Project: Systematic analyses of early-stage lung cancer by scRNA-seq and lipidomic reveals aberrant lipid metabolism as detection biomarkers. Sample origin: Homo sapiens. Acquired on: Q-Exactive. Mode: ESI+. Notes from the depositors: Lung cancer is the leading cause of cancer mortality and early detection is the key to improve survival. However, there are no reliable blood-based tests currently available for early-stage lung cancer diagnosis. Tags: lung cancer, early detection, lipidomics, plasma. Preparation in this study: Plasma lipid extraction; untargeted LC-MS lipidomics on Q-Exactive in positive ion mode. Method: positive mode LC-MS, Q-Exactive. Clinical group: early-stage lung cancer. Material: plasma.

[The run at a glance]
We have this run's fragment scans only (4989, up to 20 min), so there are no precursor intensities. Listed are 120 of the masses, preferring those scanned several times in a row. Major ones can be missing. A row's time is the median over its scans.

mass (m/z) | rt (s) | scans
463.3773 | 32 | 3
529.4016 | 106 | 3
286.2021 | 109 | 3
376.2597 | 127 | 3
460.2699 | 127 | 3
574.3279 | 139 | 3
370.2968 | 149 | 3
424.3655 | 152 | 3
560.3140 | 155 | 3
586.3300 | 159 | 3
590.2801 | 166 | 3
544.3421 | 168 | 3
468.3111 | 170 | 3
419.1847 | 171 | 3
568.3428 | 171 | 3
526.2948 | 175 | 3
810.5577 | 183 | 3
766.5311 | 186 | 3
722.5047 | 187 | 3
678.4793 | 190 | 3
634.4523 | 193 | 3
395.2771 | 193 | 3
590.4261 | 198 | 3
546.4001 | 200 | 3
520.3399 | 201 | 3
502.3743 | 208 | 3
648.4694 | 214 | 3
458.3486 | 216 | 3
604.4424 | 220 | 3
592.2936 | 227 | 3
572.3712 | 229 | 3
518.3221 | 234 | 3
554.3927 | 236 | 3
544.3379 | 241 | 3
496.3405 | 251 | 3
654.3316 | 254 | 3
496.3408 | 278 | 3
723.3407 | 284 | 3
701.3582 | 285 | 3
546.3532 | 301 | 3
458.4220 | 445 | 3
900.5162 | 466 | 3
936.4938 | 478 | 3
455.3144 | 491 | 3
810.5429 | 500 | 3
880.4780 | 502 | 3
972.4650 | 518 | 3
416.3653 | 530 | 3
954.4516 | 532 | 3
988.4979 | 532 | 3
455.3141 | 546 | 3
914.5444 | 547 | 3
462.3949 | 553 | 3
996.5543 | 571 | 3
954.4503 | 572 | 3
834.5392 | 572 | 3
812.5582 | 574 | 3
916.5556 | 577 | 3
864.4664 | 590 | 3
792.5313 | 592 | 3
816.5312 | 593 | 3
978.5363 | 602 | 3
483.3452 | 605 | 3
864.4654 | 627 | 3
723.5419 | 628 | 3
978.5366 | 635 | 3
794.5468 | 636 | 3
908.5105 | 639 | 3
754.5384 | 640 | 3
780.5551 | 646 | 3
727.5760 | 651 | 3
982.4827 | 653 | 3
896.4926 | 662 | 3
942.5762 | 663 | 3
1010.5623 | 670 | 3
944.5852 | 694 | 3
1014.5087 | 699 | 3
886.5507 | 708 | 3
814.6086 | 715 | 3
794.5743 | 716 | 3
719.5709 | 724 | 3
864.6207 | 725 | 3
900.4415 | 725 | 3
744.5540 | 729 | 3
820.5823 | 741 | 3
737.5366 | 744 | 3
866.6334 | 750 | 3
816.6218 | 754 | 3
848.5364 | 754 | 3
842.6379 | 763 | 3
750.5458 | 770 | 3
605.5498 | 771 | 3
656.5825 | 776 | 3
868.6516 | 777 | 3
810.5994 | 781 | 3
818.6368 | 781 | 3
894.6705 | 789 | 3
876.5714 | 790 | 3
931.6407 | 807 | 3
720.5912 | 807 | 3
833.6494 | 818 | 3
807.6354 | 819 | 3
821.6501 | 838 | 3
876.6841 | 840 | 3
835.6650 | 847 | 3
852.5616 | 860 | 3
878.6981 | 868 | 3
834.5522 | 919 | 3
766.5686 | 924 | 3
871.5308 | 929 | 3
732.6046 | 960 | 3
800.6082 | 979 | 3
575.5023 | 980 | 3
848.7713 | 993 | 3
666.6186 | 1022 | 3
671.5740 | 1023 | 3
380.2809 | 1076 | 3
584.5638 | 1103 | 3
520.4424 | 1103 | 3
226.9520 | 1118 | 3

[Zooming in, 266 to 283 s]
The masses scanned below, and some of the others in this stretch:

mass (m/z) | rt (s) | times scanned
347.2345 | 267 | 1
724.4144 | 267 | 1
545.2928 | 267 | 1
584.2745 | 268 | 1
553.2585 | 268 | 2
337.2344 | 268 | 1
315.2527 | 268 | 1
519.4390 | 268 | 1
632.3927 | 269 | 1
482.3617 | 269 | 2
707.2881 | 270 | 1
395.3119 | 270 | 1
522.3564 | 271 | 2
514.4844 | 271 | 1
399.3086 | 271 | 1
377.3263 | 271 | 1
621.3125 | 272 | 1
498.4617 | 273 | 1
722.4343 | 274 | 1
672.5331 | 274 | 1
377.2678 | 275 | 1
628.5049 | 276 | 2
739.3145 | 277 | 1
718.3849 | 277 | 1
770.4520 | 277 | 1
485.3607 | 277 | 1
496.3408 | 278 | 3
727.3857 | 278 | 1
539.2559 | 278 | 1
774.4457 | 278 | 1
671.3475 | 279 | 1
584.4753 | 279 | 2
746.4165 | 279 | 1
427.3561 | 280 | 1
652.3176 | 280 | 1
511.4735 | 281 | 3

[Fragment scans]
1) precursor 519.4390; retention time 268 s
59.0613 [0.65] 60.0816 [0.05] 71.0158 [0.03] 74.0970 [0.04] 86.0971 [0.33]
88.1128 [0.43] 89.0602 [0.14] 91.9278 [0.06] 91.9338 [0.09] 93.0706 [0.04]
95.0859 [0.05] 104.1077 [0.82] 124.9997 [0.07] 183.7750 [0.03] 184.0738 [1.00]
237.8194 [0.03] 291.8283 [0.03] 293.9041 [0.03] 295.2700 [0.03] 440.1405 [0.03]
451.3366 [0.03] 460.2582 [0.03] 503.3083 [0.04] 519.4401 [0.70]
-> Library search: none. Formula: undetermined. Fragments with one fitting formula: 104.1077 C5H14NO+, 89.0602 C4H9O2+, 88.1128 C5H14N+, 86.0971 C5H12N+, 59.0613 C2H7N2+. Commonly read as 104.1077 (choline), though other structures fit.

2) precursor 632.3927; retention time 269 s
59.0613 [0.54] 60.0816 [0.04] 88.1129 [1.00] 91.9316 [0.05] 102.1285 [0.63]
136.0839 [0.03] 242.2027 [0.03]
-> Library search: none. Formula: undetermined. Fragments with one fitting formula: 102.1285 C6H16N+, 88.1129 C5H14N+, 59.0613 C2H7N2+.

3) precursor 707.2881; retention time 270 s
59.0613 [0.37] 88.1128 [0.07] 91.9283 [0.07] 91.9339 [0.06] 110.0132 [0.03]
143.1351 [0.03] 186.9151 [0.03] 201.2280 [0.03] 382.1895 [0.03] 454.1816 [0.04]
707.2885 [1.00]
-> Tentative composition C34H54KO9P2+. This ion alone may not settle the call.

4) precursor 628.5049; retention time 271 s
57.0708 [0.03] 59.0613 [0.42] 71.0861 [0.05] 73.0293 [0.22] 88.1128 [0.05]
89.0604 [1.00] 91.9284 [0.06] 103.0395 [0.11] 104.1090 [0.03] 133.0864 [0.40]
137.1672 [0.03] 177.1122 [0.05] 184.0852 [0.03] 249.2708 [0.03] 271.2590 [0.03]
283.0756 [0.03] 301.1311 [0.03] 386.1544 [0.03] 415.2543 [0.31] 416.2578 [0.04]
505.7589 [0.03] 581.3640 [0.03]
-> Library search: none. Formula: undetermined. Fragments with one fitting formula: 103.0395 C4H7O3+, 89.0604 C4H9O2+, 88.1128 C5H14N+, 73.0293 C3H5O2+, 71.0861 C5H11+, 59.0613 C2H7N2+. Commonly read as 89.0604 (polyethylene glycol unit), though other structures fit.

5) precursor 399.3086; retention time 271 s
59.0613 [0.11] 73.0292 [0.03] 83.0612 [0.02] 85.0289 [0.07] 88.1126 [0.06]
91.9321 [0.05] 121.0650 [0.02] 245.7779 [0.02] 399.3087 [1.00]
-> Composition C21H44NaO5+; not identified further. This ion alone may not settle the call.

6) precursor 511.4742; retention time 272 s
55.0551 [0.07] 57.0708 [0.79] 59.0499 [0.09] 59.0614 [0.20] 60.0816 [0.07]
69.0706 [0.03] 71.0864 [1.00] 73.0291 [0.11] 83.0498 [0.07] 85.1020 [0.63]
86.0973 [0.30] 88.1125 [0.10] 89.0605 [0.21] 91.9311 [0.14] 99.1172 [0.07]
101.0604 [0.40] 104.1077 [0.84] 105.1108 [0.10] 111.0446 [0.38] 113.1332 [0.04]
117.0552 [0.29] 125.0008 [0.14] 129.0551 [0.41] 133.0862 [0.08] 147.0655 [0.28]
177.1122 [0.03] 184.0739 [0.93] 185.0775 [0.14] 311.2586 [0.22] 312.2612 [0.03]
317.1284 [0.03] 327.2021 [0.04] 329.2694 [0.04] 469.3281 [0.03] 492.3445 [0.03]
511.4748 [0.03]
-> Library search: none. Formula: undetermined. Fragments with one fitting formula: 117.0552 C5H9O3+, 104.1077 C5H14NO+, 99.1172 C7H15+, 89.0605 C4H9O2+, 88.1125 C5H14N+, 86.0973 C5H12N+, 85.1020 C6H13+, 73.0291 C3H5O2+, 71.0864 C5H11+, 60.0816 C3H10N+, 59.0614 C2H7N2+, 59.0499 C3H7O+, 57.0708 C4H9+, 55.0551 C4H7+. Commonly read as 104.1077 (choline), 89.0605 (polyethylene glycol unit), though other structures fit.

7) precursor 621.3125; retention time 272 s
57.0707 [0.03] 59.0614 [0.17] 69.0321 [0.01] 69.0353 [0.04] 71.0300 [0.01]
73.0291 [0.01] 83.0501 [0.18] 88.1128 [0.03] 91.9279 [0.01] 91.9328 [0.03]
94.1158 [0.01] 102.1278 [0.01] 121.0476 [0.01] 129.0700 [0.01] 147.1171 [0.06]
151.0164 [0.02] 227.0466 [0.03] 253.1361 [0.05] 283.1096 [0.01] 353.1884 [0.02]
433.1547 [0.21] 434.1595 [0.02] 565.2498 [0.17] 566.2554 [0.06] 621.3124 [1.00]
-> Tentative composition C33H51O7P2+.
Assigned peaks: 57.0707 = C4H9+ | 73.0291 = C3H5O2+ | 83.0501 = C5H7O+ | 129.0700 = C10H9+ | 147.1171 = C11H15+ | 151.0164 = C4H8O4P+ | 227.0466 = C10H12O4P+ | 283.1096 = C14H20O4P+ | 353.1884 = C19H30O4P+ | 433.1547 = C19H31O7P2+ | 565.2498 = C29H43O7P2+ (C4H8 lost) | 621.3124 = C33H51O7P2+ precursor

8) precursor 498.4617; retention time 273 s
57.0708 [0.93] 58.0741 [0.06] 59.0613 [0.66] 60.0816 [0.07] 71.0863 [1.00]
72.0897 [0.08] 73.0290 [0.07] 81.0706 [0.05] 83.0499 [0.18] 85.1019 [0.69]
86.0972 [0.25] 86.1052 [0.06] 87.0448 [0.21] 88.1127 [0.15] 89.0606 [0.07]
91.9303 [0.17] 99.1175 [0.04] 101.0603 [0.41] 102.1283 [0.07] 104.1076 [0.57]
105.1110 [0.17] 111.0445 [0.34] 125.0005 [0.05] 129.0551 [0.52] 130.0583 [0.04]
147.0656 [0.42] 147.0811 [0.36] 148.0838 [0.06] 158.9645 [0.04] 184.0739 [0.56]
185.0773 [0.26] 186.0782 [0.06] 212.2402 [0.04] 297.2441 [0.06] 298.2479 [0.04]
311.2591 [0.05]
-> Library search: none. Tentative formulas, best first: C29H60N3O3+ 0.22. Fragments with one fitting formula: 104.1076 C5H14NO+, 102.1283 C6H16N+, 89.0606 C4H9O2+, 88.1127 C5H14N+, 87.0448 C4H7O2+, 86.0972 C5H12N+, 85.1019 C6H13+, 81.0706 C6H9+, 73.0290 C3H5O2+, 71.0863 C5H11+, 60.0816 C3H10N+, 59.0613 C2H7N2+, 57.0708 C4H9+. Commonly read as 104.1076 (choline), though other structures fit.

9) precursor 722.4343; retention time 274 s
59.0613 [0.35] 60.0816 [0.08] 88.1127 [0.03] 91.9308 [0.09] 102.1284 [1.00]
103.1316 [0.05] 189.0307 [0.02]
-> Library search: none. Formula: undetermined. Fragments with one fitting formula: 102.1284 C6H16N+, 60.0816 C3H10N+, 59.0613 C2H7N2+.

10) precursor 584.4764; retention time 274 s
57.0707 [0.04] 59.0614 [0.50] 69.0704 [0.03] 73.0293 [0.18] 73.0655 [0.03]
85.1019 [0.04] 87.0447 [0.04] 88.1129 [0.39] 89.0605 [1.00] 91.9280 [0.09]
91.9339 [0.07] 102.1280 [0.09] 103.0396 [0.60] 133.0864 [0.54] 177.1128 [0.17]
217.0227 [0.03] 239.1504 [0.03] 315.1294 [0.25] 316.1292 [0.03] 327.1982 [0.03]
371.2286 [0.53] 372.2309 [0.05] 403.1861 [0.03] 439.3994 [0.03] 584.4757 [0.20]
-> Composition C30H66NO9+; not identified further. Class: Organooxygen compounds. A better scan would help confirm this.
Assigned peaks: 73.0293 = C3H5O2+ | 85.1019 = C6H13+ | 87.0447 = C4H7O2+ | 89.0605 = C4H9O2+ | 103.0396 = C4H7O3+ | 133.0864 = C6H13O3+ | 177.1128 = C8H17O4+ | 371.2286 = C16H35O9+ | 584.4757 = C30H66NO9+ precursor

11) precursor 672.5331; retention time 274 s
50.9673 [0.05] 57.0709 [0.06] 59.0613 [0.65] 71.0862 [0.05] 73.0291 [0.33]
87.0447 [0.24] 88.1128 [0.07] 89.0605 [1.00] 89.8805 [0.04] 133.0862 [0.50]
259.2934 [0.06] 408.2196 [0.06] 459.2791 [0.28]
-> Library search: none. Formula: undetermined. Fragments with one fitting formula: 89.0605 C4H9O2+, 88.1128 C5H14N+, 87.0447 C4H7O2+, 73.0291 C3H5O2+, 71.0862 C5H11+, 59.0613 C2H7N2+, 57.0709 C4H9+. Commonly read as 89.0605 (polyethylene glycol unit), though other structures fit.

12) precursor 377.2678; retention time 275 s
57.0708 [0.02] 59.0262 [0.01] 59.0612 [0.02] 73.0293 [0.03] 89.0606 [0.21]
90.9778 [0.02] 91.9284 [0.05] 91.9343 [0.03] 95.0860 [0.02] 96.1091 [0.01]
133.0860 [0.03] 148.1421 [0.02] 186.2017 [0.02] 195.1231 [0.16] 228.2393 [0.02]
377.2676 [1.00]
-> Probably MG 18:2, C21H38O4, as [M+Na]+. This ion alone may not settle the call.
Assigned peaks: 57.0708 = C4H9+ | 73.0293 = C3H5O2+ | 95.0860 = C7H11+ | 377.2676 = C21H38NaO4+ precursor

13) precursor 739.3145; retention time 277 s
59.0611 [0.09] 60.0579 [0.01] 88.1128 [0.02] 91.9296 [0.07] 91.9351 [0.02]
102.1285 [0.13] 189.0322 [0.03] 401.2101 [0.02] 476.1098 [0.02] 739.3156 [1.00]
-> Tentative composition C35H58KO10P2+. This ion alone may not settle the call.

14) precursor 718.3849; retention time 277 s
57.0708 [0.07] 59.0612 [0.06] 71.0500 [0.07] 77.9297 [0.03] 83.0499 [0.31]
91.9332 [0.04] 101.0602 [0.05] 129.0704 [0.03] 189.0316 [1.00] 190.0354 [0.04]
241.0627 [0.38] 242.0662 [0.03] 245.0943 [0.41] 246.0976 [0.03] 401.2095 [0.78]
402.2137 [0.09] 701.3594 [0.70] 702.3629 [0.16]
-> C35H62NO10P2+; most likely C35H58O10P2 as [M+NH4]+. No structure assigned.
Assigned peaks: 57.0708 = C4H9+ | 71.0500 = C4H7O+ | 83.0499 = C5H7O+ | 101.0602 = C5H9O2+ | 189.0316 = C7H10O4P+ | 241.0627 = C11H14O4P+ | 245.0943 = C11H18O4P+ | 401.2095 = C20H34O6P+ | 701.3594 = C35H59O10P2+ (NH3 lost)
Candidates for C35H58O10P2 [M+NH4]+, with the chance of each: COP(=O)(OCC(CO)(CO)COP(=O)(OC)Oc1ccc(C(C)(C)C)cc1C(C)(C)C)Oc1ccc(C(C)(C)C)cc1C(C)(C)C (in silico), p=13% | not listed, p=87%

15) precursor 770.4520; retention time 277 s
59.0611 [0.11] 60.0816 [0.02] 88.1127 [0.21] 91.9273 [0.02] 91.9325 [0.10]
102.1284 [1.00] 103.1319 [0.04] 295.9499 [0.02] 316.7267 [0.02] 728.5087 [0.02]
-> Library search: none. Formula: undetermined. Fragments with one fitting formula: 102.1284 C6H16N+, 88.1127 C5H14N+, 59.0611 C2H7N2+.

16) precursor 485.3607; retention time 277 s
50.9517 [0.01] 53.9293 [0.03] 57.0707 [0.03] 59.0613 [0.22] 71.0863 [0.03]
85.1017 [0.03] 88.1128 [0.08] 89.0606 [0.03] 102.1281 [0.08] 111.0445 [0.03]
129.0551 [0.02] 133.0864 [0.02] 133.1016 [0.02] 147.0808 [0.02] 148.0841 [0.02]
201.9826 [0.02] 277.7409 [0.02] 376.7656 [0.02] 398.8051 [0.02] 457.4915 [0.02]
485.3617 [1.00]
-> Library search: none. Tentative formulas, best first: C26H49N2O6+ 0.09. Fragments with one fitting formula: 133.1016 C10H13+, 102.1281 C6H16N+, 89.0606 C4H9O2+, 88.1128 C5H14N+, 85.1017 C6H13+, 71.0863 C5H11+, 59.0613 C2H7N2+, 57.0707 C4H9+.

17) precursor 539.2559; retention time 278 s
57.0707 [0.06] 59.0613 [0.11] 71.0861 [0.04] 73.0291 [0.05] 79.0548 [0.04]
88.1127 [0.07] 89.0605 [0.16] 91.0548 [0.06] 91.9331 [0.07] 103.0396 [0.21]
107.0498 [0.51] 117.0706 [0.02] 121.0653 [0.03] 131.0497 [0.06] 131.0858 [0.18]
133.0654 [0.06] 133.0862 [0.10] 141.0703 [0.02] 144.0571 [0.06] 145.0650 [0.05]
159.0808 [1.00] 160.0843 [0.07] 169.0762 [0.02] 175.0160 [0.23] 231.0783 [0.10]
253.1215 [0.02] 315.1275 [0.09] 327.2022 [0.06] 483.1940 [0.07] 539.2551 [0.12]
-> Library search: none. Formula: undetermined. Fragments with one fitting formula: 131.0858 C10H11+, 103.0396 C4H7O3+, 91.0548 C7H7+, 89.0605 C4H9O2+, 88.1127 C5H14N+, 73.0291 C3H5O2+, 59.0613 C2H7N2+, 57.0707 C4H9+. Commonly read as 89.0605 (polyethylene glycol unit), though other structures fit.

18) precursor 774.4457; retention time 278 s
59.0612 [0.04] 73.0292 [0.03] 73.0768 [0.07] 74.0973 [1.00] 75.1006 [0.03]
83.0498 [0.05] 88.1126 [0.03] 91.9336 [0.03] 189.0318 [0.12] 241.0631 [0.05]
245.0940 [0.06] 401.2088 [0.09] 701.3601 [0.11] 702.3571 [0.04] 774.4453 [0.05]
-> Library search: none. Formula: undetermined. Fragments with one fitting formula: 74.0973 C4H12N+, 73.0768 C3H9N2+.

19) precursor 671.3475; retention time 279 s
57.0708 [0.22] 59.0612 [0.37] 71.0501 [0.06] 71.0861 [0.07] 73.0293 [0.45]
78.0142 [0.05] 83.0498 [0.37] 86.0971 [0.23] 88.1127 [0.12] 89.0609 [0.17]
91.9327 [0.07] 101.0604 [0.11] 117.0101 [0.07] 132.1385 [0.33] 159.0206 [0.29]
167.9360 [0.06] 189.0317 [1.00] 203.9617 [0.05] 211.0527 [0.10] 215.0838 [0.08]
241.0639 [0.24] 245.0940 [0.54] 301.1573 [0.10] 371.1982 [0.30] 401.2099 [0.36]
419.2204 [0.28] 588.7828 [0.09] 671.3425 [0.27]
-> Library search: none. Tentative formulas, best first: C41H48N2NaO5+ 0.15. Fragments with one fitting formula: 132.1385 C7H18NO+, 89.0609 C4H9O2+, 88.1127 C5H14N+, 86.0971 C5H12N+, 73.0293 C3H5O2+, 71.0861 C5H11+, 71.0501 C4H7O+, 59.0612 C2H7N2+, 57.0708 C4H9+. Commonly read as 89.0609 (polyethylene glycol unit), 86.0971 (leucine or isoleucine immonium), though other structures fit.

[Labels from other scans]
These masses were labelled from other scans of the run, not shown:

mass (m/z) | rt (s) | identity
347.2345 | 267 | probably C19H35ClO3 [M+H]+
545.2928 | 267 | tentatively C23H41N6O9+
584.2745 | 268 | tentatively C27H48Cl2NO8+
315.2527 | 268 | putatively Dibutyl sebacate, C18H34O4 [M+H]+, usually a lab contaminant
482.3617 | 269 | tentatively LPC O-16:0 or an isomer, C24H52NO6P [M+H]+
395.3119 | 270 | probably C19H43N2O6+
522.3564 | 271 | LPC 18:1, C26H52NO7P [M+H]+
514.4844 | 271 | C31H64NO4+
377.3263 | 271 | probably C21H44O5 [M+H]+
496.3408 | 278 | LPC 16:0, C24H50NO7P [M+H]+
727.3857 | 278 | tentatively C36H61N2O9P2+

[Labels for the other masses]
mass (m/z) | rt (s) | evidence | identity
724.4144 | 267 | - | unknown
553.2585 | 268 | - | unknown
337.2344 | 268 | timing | probably [M+Na]+ of the molecule that gives 315.2527 (putatively Dibutyl sebacate), usually a lab contaminant
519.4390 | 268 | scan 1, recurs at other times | unknown (perhaps background, or a peak's tail)
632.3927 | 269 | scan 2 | unknown
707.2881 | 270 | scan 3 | tentatively C34H54KO9P2+
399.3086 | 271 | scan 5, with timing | probably [M+Na]+ of the molecule that gives 377.3263 (C21H44O5)
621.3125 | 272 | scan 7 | tentatively C33H51O7P2+
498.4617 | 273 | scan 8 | unknown
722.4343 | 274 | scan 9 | unknown
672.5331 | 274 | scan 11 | unknown
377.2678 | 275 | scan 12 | likely MG 18:2, C21H38O4 [M+Na]+
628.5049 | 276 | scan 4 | unknown
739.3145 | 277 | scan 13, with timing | probably [M+K]+ of the molecule that gives 718.3849 (C35H58O10P2)
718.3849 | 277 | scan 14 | probably C35H58O10P2 [M+NH4]+
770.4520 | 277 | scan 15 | unknown
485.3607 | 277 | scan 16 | unknown
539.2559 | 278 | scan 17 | unknown
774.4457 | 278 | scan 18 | unknown
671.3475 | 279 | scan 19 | unknown
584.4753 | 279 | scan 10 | probably C30H66NO9+
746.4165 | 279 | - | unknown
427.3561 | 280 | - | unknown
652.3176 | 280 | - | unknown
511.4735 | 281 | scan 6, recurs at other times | unknown (perhaps background, or a peak's tail)

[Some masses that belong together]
- At 268 s, 2 masses probably come from one molecule, putatively Dibutyl sebacate (C18H34O4), usually a lab contaminant: 315.2527 [M+H]+ and 337.2344 [M+Na]+.
- At 271 s, 2 masses probably come from one molecule, C21H44O5: 377.3263 [M+H]+ and 399.3086 [M+Na]+.
- At 277 s, 2 masses probably come from one molecule, C35H58O10P2: 718.3849 [M+NH4]+ and 739.3145 [M+K]+.